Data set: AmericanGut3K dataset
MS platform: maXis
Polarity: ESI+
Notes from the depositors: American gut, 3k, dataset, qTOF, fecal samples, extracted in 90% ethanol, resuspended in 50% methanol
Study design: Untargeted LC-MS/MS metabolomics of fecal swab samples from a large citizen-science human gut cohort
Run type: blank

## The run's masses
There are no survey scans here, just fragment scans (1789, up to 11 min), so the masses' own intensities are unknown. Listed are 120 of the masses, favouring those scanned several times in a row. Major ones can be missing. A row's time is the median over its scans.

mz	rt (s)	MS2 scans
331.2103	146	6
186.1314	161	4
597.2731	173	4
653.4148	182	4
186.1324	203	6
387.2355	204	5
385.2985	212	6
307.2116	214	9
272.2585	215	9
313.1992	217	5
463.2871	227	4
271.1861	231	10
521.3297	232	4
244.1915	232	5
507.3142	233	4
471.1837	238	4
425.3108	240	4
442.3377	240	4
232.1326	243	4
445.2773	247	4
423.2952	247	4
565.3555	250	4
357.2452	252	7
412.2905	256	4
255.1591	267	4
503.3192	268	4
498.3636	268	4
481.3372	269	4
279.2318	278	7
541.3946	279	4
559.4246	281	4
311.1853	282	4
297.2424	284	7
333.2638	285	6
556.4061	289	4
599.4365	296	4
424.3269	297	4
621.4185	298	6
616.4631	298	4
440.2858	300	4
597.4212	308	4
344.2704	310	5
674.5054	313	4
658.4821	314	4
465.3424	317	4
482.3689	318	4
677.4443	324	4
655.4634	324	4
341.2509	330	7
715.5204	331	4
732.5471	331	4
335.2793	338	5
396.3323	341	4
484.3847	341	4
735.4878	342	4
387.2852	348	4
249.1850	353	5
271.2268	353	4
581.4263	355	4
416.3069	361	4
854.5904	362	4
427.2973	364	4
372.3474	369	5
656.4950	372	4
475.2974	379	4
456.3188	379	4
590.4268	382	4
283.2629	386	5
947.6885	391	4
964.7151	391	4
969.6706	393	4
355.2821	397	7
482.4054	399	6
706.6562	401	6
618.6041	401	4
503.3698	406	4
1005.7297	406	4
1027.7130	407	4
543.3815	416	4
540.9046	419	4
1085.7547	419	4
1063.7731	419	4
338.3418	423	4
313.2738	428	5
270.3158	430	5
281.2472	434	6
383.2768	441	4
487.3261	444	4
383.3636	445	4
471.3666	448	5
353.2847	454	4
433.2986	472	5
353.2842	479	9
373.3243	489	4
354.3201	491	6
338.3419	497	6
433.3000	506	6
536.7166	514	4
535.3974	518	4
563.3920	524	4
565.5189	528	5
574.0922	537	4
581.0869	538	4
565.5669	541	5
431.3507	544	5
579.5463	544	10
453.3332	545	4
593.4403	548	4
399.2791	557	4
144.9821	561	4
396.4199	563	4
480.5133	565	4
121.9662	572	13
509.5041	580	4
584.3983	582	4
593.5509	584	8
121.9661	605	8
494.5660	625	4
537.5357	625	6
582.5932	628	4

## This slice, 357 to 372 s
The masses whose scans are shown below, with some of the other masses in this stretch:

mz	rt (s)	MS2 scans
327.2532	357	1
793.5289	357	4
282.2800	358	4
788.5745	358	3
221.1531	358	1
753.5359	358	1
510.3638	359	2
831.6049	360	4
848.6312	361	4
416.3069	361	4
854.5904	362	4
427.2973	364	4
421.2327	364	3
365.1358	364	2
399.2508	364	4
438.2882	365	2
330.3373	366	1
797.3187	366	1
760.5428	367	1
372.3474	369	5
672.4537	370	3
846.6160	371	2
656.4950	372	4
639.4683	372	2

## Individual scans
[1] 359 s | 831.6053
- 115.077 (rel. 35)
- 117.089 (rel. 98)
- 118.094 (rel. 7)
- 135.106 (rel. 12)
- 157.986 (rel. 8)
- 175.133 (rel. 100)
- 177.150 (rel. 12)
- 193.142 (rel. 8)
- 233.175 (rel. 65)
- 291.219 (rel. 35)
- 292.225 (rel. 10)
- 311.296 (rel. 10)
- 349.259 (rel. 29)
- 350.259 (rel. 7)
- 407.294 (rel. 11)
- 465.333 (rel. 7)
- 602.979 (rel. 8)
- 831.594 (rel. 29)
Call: Likely CC(O)COC(C)COC(C)COC(C)COC(C)COC(C)COC(C)COC(C)COC(C)COC(C)COC(C)COC(C)COC(C)COC(C)CO (C42H86O15, [M+H]+). Likely class: Organooxygen compounds.
Annotated peaks:
831.594 = C42H87O15+ precursor
407.294 = C28H39O2+
349.259 = C18H37O6+
311.296 = C20H39O2+
233.175 = C12H25O4+
193.142 = C9H21O4+
175.133 = C9H19O3+
Possible structures for C42H86O15 [M+H]+ (probability):
CC(O)COC(C)COC(C)COC(C)COC(C)COC(C)COC(C)COC(C)COC(C)COC(C)COC(C)COC(C)COC(C)COC(C)CO 0.72
not listed 0.28

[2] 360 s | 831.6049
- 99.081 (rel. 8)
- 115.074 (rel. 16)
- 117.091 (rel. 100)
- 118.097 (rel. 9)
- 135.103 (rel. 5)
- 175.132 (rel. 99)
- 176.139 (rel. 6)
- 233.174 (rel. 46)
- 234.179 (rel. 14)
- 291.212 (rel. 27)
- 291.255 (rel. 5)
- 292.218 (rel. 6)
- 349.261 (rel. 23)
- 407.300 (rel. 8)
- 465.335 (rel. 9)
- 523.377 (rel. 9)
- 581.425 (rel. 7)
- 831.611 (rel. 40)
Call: Likely CC(O)COC(C)COC(C)COC(C)COC(C)COC(C)COC(C)COC(C)COC(C)COC(C)COC(C)COC(C)COC(C)COC(C)CO (C42H86O15, [M+H]+). Likely class: Organooxygen compounds.
Annotated peaks:
831.611 = C42H87O15+ precursor
581.425 = C30H61O10+
407.300 = C21H43O7+
233.174 = C12H25O4+
175.132 = C9H19O3+
117.091 = C6H13O2+
115.074 = C6H11O2+
Possible structures for C42H86O15 [M+H]+ (probability):
CC(O)COC(C)COC(C)COC(C)COC(C)COC(C)COC(C)COC(C)COC(C)COC(C)COC(C)COC(C)COC(C)COC(C)CO 0.74
not listed 0.26

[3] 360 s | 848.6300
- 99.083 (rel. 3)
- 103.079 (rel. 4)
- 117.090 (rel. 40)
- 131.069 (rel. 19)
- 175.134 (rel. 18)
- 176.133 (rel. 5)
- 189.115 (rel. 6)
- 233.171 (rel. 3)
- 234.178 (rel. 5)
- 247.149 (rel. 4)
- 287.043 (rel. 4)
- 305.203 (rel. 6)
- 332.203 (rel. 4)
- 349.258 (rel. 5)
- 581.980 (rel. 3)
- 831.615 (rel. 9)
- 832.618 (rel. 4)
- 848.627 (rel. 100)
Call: Comes out with scan 1, and together they fit one molecule, C42H86O15, as [M+H]+ there and [M+NH4]+ here. [M+NH4]+ of C42H86O15; best candidate, uncertain: CC(O)COC(C)COC(C)COC(C)COC(C)COC(C)COC(C)COC(C)COC(C)COC(C)COC(C)COC(C)COC(C)COC(C)CO. A better scan would help confirm this.
Annotated peaks:
848.627 = C42H90NO15+ precursor
349.258 = C18H37O6+
247.149 = C19H19+
189.115 = C12H15NO+•
175.134 = C9H19O3+
117.090 = C6H13O2+
Possible structures for C42H86O15 [M+NH4]+ (probability):
CC(O)COC(C)COC(C)COC(C)COC(C)COC(C)COC(C)COC(C)COC(C)COC(C)COC(C)COC(C)COC(C)COC(C)CO 0.65
not listed 0.35

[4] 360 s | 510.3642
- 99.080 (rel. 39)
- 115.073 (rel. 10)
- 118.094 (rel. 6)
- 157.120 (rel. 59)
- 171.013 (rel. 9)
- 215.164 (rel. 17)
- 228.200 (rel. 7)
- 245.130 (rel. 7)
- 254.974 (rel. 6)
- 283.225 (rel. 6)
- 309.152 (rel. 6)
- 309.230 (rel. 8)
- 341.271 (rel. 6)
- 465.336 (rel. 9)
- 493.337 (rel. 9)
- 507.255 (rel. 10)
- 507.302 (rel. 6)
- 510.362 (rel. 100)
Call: Losses from the precursor: NH3 to 493.337. Low-mass fragments fit 99.080 C6H11O+.

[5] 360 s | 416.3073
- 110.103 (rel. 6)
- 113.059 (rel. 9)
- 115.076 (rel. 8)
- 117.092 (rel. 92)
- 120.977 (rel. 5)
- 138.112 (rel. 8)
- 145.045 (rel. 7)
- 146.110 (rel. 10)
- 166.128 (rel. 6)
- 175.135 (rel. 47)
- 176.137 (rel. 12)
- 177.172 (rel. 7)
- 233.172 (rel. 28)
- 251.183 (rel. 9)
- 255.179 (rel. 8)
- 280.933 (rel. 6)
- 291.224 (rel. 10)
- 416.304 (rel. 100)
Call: Low-mass fragments fit 117.092 C6H13O2+, 115.076 C6H11O2+.

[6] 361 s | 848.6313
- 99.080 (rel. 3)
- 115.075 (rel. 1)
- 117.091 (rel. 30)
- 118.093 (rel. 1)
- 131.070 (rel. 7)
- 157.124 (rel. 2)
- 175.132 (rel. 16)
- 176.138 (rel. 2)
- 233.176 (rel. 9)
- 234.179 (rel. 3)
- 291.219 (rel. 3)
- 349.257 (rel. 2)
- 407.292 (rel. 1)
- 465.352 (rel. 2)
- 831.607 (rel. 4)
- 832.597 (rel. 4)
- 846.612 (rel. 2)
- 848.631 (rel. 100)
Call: Appears at about the same time as scan 1, and the two masses fit one molecule, C42H86O15, as [M+H]+ there and [M+NH4]+ here. That would make the ion C42H90NO15+.
Annotated peaks:
848.631 = C42H90NO15+ precursor
832.597 = C41H86NO15+ loss of CH4
831.607 = C42H87O15+ loss of NH3
465.352 = C35H45+
349.257 = C18H37O6+
233.176 = C15H23NO+•
175.132 = C9H19O3+
131.070 = C6H11O3+
117.091 = C6H13O2+
115.075 = C6H11O2+
99.080 = C6H11O+

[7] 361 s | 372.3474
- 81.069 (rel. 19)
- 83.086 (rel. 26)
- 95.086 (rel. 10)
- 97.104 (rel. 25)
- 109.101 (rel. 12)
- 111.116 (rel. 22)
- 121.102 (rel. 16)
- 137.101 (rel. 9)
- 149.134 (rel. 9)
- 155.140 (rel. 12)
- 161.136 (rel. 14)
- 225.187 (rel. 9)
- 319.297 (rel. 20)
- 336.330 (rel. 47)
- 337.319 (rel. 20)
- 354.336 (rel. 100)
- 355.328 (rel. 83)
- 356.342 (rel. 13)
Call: Ion formula C22H46NO3+; adduct and structure open.

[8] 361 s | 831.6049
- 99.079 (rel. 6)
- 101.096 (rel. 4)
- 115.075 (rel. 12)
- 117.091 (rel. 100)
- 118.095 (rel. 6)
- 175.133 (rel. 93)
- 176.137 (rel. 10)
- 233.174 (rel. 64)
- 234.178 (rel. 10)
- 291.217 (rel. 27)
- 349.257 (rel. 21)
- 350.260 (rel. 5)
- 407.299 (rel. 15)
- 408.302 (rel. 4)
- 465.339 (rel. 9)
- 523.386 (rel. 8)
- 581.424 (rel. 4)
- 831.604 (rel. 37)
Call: Likely CC(O)COC(C)COC(C)COC(C)COC(C)COC(C)COC(C)COC(C)COC(C)COC(C)COC(C)COC(C)COC(C)COC(C)CO (C42H86O15, [M+H]+). Likely class: Organooxygen compounds.
Annotated peaks:
831.604 = C42H87O15+ precursor
581.424 = C30H61O10+
523.386 = C27H55O9+
465.339 = C24H49O8+
407.299 = C21H43O7+
349.257 = C18H37O6+
291.217 = C15H31O5+
233.174 = C12H25O4+
175.133 = C9H19O3+
117.091 = C6H13O2+
115.075 = C6H11O2+
99.079 = C6H11O+
Possible structures for C42H86O15 [M+H]+ (probability):
CC(O)COC(C)COC(C)COC(C)COC(C)COC(C)COC(C)COC(C)COC(C)COC(C)COC(C)COC(C)COC(C)COC(C)CO 0.76
not listed 0.24

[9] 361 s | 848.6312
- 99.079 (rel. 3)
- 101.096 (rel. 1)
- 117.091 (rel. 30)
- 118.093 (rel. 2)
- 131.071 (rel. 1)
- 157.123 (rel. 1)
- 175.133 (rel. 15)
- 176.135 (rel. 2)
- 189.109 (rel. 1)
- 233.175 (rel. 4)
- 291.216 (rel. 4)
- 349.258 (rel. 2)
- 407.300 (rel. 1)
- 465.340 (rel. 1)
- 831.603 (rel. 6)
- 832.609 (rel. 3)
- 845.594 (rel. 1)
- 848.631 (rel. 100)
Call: Elutes with scan 1, and together they fit one molecule, C42H86O15, as [M+H]+ there and [M+NH4]+ here. [M+NH4]+ of C42H86O15; best candidate, uncertain: CC(O)COC(C)COC(C)COC(C)COC(C)COC(C)COC(C)COC(C)COC(C)COC(C)COC(C)COC(C)COC(C)COC(C)CO. A better scan would help confirm this.
Annotated peaks:
848.631 = C42H90NO15+ precursor
831.603 = C42H87O15+ loss of NH3
407.300 = C21H43O7+
349.258 = C18H37O6+
291.216 = C15H31O5+
233.175 = C12H25O4+
175.133 = C9H19O3+
131.071 = C6H11O3+
117.091 = C6H13O2+
101.096 = C6H13O+
99.079 = C6H11O+
Possible structures for C42H86O15 [M+NH4]+ (probability):
CC(O)COC(C)COC(C)COC(C)COC(C)COC(C)COC(C)COC(C)COC(C)COC(C)COC(C)COC(C)COC(C)COC(C)CO 0.65
not listed 0.35

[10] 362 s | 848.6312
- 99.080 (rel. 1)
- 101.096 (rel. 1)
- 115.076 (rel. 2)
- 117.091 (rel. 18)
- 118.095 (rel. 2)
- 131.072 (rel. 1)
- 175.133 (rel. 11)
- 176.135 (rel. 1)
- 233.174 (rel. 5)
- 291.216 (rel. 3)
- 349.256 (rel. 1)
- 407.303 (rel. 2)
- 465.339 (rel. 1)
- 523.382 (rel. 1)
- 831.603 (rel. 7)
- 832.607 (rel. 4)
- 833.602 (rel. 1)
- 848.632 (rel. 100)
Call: Comes out with scan 1, and the two masses fit one molecule, C42H86O15, as [M+H]+ there and [M+NH4]+ here. [M+NH4]+ of C42H86O15; best candidate, uncertain: CC(O)COC(C)COC(C)COC(C)COC(C)COC(C)COC(C)COC(C)COC(C)COC(C)COC(C)COC(C)COC(C)COC(C)CO. A better scan would help confirm this.
Annotated peaks:
848.632 = C42H90NO15+ precursor
831.603 = C42H87O15+ loss of NH3
465.339 = C24H49O8+
407.303 = C24H41NO4+•
349.256 = C18H37O6+
291.216 = C15H31O5+
233.174 = C12H25O4+
175.133 = C9H19O3+
117.091 = C6H13O2+
115.076 = C6H11O2+
101.096 = C6H13O+
99.080 = C6H11O+
Possible structures for C42H86O15 [M+NH4]+ (probability):
CC(O)COC(C)COC(C)COC(C)COC(C)COC(C)COC(C)COC(C)COC(C)COC(C)COC(C)COC(C)COC(C)COC(C)CO 0.64
not listed 0.36

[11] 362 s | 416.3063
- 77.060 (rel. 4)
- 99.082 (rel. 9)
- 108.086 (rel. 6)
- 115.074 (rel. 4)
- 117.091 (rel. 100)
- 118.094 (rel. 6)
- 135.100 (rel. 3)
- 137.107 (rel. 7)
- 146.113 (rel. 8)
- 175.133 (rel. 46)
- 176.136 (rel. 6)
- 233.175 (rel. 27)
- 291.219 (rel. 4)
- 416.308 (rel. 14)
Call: Low-mass fragments fit 137.107 C8H13N2+, 117.091 C6H13O2+.

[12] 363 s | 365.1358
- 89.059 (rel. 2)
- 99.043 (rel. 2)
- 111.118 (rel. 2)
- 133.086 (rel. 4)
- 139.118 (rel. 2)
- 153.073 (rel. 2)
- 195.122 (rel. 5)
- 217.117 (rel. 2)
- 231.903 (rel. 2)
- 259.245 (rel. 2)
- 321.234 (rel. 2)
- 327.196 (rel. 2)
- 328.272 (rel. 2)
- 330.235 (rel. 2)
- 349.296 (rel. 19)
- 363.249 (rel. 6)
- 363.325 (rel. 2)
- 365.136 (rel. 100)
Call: Ion formula C20H22NaO5+; adduct and structure open. Another ion of the same compound would help confirm this.

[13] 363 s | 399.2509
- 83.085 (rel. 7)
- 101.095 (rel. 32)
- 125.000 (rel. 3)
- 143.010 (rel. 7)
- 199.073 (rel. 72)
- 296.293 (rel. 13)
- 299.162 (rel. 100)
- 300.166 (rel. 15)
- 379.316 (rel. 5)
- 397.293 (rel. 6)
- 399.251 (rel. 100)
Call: Tri(butoxyethyl)phosphate, C18H39O7P, [M+H]+, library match (level 2). SMILES C(COP(=O)(OCCOCCCC)OCCOCCCC)OCCCC. (Organic acids and derivatives > Organic phosphoric acids and derivatives).
Annotated peaks:
399.251 = C18H40O7P+ precursor
299.162 = C12H28O6P+ (*OP(=O)(OCCOCCCC)OCCOCCCC)
199.073 = C6H16O5P+
143.010 = C2H8O5P+
125.000 = C2H6O4P+
101.095 = C6H13O+ (*CCOCCCC)
83.085 = C6H11+

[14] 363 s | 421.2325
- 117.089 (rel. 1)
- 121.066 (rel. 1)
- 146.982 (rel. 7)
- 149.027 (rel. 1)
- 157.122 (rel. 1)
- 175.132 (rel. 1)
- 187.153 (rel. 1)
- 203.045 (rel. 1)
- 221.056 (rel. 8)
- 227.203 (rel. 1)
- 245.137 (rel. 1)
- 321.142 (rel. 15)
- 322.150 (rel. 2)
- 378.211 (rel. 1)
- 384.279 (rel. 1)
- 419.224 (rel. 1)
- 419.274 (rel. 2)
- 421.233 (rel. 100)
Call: Appears at about the same time as scan 13, and the two masses fit one molecule, C18H39O7P, as [M+H]+ there and [M+Na]+ here. Formula C18H39O7P, ion [M+Na]+. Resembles Tri(butoxyethyl)phosphate (CCCCOCCOP(=O)(OCCOCCCC)OCCOCCCC) but not peak for peak; possibly an isomer. Class: Organic acids and derivatives / Organic phosphoric acids and derivatives.
Annotated peaks:
421.233 = C18H39NaO7P+ precursor
321.142 = C12H27NaO6P+
146.982 = C2H5NaO4P+

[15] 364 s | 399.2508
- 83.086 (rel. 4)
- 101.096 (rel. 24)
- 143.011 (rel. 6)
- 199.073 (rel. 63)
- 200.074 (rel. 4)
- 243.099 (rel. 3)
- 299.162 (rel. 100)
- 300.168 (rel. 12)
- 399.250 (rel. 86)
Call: C18H39O7P, seen as [M+H]+. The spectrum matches Tri(butoxyethyl)phosphate, CCCCOCCOP(=O)(OCCOCCCC)OCCOCCCC (MSI level 2). Class: Organic acids and derivatives / Organic phosphoric acids and derivatives.
Annotated peaks:
399.250 = C18H40O7P+ precursor
299.162 = C12H28O6P+ (*OP(=O)(OCCOCCCC)OCCOCCCC)
243.099 = C8H20O6P+
199.073 = C6H16O5P+
143.011 = C2H8O5P+
101.096 = C6H13O+ (*CCOCCCC)
83.086 = C6H11+

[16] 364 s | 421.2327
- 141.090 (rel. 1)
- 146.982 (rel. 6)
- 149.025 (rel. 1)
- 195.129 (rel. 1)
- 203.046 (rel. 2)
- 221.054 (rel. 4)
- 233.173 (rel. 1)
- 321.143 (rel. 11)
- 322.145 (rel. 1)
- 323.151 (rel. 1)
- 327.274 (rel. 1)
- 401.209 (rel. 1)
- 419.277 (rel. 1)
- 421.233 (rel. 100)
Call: Comes out with scan 13, and the two masses fit one molecule, C18H39O7P, as [M+H]+ there and [M+Na]+ here. The ion is then C18H39NaO7P+.
Annotated peaks:
421.233 = C18H39NaO7P+ precursor
321.143 = C12H27NaO6P+
233.173 = C12H25O4+
221.054 = C6H15NaO5P+
146.982 = C2H5NaO4P+
141.090 = C8H13O2+

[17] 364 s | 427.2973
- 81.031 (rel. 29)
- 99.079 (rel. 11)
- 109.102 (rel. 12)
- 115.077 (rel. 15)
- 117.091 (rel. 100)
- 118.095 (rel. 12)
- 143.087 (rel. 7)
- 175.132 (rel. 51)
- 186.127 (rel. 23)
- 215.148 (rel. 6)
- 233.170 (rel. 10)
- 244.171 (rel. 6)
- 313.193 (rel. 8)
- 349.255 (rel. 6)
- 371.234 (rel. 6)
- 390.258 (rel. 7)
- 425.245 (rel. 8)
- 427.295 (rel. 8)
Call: Low-mass fragments fit 117.091 C6H13O2+, 109.102 C8H13+.

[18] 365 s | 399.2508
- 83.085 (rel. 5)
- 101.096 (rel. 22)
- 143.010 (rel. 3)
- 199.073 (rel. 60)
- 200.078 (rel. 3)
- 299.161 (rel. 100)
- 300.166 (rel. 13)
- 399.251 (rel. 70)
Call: Level 2: Tri(butoxyethyl)phosphate | C18H39O7P | [M+H]+ | CCCCOCCOP(=O)(OCCOCCCC)OCCOCCCC. Class: Organic acids and derivatives > Organic phosphoric acids and derivatives.
Annotated peaks:
399.251 = C18H40O7P+ precursor
299.161 = C12H28O6P+ (*OP(=O)(OCCOCCCC)OCCOCCCC)
199.073 = C6H16O5P+
143.010 = C2H8O5P+
101.096 = C6H13O+ (*CCOCCCC)
83.085 = C6H11+

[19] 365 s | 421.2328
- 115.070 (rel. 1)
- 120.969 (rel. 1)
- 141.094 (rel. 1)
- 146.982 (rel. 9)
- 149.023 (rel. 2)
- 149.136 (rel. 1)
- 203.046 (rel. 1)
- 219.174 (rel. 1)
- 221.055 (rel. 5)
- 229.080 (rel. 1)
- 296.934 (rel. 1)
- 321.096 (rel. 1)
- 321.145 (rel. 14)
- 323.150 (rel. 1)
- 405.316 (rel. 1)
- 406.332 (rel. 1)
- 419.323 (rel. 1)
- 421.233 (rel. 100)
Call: Elutes with scan 13, and the two masses fit one molecule, C18H39O7P, as [M+H]+ there and [M+Na]+ here. [M+Na]+ of C18H39O7P. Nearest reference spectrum Tri(butoxyethyl)phosphate, CCCCOCCOP(=O)(OCCOCCCC)OCCOCCCC; the fit is partial, so an isomer is as likely. Belongs to Organic phosphoric acids and derivatives.
Annotated peaks:
421.233 = C18H39NaO7P+ precursor
321.145 = C12H27NaO6P+
221.055 = C6H15NaO5P+
146.982 = C2H5NaO4P+
120.969 = C2H2O4P+

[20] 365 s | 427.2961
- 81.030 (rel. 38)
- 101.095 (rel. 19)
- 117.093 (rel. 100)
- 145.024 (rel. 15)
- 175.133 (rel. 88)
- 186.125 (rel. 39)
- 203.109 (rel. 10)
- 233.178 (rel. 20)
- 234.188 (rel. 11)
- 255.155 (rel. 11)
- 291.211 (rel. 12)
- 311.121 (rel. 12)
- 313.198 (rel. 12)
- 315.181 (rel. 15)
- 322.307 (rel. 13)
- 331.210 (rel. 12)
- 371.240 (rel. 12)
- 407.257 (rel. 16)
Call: Unknown.

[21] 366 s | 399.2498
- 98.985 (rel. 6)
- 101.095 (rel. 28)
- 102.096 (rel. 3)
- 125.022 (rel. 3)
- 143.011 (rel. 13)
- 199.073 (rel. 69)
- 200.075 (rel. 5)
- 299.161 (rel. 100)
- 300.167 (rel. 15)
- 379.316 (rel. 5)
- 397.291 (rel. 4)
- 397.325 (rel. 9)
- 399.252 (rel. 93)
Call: Likely Tri(butoxyethyl)phosphate, CCCCOCCOP(=O)(OCCOCCCC)OCCOCCCC (C18H39O7P, [M+H]+). Likely class: Organic phosphoric acids and derivatives.
Annotated peaks:
399.252 = C18H40O7P+ precursor
299.161 = C12H28O6P+ (*OP(=O)(OCCOCCCC)OCCOCCCC)
199.073 = C6H16O5P+
101.095 = C6H13O+ (*CCOCCCC)
Possible structures for C18H39O7P [M+H]+ (probability):
Tri(butoxyethyl)phosphate, CCCCOCCOP(=O)(OCCOCCCC)OCCOCCCC 0.89
tris[2-(2-methylpropoxy)ethyl] phosphate, CC(C)COCCOP(=O)(OCCOCC(C)C)OCCOCC(C)C 0.03
not listed 0.08

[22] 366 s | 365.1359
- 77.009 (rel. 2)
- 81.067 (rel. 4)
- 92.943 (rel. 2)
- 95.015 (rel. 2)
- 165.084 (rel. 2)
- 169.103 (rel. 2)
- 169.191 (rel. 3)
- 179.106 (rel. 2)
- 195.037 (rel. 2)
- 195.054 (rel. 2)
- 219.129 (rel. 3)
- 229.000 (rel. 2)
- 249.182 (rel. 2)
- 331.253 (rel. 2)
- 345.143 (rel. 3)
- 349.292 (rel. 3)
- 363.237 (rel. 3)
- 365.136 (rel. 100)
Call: Tentative composition C20H22NaO5+. Another ion of the same compound would help confirm this.

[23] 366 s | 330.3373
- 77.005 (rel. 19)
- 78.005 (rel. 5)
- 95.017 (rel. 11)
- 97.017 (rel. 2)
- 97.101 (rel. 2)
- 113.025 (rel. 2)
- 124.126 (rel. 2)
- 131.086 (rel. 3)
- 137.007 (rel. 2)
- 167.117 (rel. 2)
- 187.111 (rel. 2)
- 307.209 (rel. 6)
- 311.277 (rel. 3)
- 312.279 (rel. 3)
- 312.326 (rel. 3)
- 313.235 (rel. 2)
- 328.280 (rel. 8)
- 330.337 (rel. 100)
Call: Tentative composition C20H44NO2+.

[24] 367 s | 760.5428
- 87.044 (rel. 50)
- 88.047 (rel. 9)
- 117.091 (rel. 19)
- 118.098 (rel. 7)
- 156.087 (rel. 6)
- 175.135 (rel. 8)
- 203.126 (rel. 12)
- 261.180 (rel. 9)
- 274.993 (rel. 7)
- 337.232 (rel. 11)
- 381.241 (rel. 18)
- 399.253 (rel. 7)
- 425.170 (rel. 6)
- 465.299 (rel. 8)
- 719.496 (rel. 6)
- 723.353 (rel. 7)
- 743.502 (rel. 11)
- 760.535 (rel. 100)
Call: Low-mass fragments fit 118.098 C4H12N3O+, 117.091 C6H13O2+, 87.044 C4H7O2+.

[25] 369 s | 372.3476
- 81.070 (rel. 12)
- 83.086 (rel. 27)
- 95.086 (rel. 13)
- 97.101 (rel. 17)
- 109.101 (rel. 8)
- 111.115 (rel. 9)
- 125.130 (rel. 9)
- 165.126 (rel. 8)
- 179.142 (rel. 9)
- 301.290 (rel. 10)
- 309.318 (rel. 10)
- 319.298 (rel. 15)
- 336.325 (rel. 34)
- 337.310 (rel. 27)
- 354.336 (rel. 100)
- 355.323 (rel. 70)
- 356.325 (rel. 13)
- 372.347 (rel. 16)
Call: Ion C22H46NO3+, likely [M+H]+ of C22H45NO3; structure open.
Annotated peaks:
372.347 = C22H46NO3+ precursor
354.336 = C22H44NO2+ loss of H2O
337.310 = C22H41O2+ loss of H2O + NH3
336.325 = C22H42NO+ loss of 2 H2O
319.298 = C22H39O+ loss of 2 H2O + NH3
179.142 = C12H19O+
165.126 = C11H17O+
109.101 = C8H13+
97.101 = C7H13+
95.086 = C7H11+
83.086 = C6H11+
81.070 = C6H9+

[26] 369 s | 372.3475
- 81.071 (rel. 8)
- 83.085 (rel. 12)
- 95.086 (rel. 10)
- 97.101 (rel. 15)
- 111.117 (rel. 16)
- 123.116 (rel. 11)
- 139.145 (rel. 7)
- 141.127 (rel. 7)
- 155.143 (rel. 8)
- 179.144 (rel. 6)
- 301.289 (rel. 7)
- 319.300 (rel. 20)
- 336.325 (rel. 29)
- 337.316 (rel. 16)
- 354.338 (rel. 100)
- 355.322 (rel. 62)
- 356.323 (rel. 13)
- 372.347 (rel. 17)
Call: Ion C22H46NO3+, likely [M+H]+ of C22H45NO3; structure open.
Annotated peaks:
372.347 = C22H46NO3+ precursor
355.322 = C22H43O3+ loss of NH3
354.338 = C22H44NO2+ loss of H2O
336.325 = C22H42NO+ loss of 2 H2O
319.300 = C22H39O+ loss of 2 H2O + NH3
301.289 = C22H37+
155.143 = C10H19O+
141.127 = C9H17O+
123.116 = C9H15+
111.117 = C8H15+
97.101 = C7H13+
95.086 = C7H11+
83.085 = C6H11+

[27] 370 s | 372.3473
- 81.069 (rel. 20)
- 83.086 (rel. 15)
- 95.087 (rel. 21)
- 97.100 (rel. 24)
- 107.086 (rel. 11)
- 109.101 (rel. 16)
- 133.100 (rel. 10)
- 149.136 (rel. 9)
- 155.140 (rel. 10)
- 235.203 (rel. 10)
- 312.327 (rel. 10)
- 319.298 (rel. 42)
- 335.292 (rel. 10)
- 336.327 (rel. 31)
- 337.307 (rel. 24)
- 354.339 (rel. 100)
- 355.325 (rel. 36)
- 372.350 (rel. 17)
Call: Ion formula C22H46NO3+; adduct and structure open.

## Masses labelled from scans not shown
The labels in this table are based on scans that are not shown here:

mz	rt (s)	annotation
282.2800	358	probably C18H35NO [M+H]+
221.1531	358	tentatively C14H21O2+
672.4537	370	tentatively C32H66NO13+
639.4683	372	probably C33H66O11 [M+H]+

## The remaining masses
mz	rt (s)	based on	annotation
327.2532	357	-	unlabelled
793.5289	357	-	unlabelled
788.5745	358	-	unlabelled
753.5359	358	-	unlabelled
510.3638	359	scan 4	unlabelled
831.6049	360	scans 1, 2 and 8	likely CC(O)COC(C)COC(C)COC(C)COC(C)COC(C)COC(C)COC(C)COC(C)COC(C)COC(C)COC(C)COC(C)COC(C)CO, C42H86O15 [M+H]+, usually a lab contaminant
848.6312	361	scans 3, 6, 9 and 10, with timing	probably [M+NH4]+ of the molecule that gives 831.6049 (C42H86O15), usually a lab contaminant
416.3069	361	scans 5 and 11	unlabelled
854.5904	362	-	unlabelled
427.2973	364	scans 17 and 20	unlabelled
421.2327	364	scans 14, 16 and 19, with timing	probably [M+Na]+ of the molecule that gives 399.2508 (putatively Tri(butoxyethyl)phosphate), usually a lab contaminant
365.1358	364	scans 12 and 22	probably C20H22NaO5+
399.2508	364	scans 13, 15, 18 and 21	putatively Tri(butoxyethyl)phosphate, C18H39O7P [M+H]+, usually a lab contaminant
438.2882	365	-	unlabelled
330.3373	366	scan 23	tentatively C20H44NO2+
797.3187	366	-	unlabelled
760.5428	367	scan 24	unlabelled
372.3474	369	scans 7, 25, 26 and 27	probably C22H45NO3 [M+H]+
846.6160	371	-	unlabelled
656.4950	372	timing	probably [M+NH4]+ of the molecule that gives 639.4683 (C33H66O11)

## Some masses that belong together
- At 360 s, 2 masses probably come from one molecule, likely CC(O)COC(C)COC(C)COC(C)COC(C)COC(C)COC(C)COC(C)COC(C)COC(C)COC(C)COC(C)COC(C)COC(C)CO (C42H86O15), usually a lab contaminant: 831.6049 [M+H]+ and 848.6312 [M+NH4]+.
- At 364 s, 2 masses probably come from one molecule, putatively Tri(butoxyethyl)phosphate (C18H39O7P), usually a lab contaminant: 399.2508 [M+H]+ and 421.2327 [M+Na]+.
- At 372 s, 2 masses probably come from one molecule, C33H66O11: 639.4683 [M+H]+ and 656.4950 [M+NH4]+.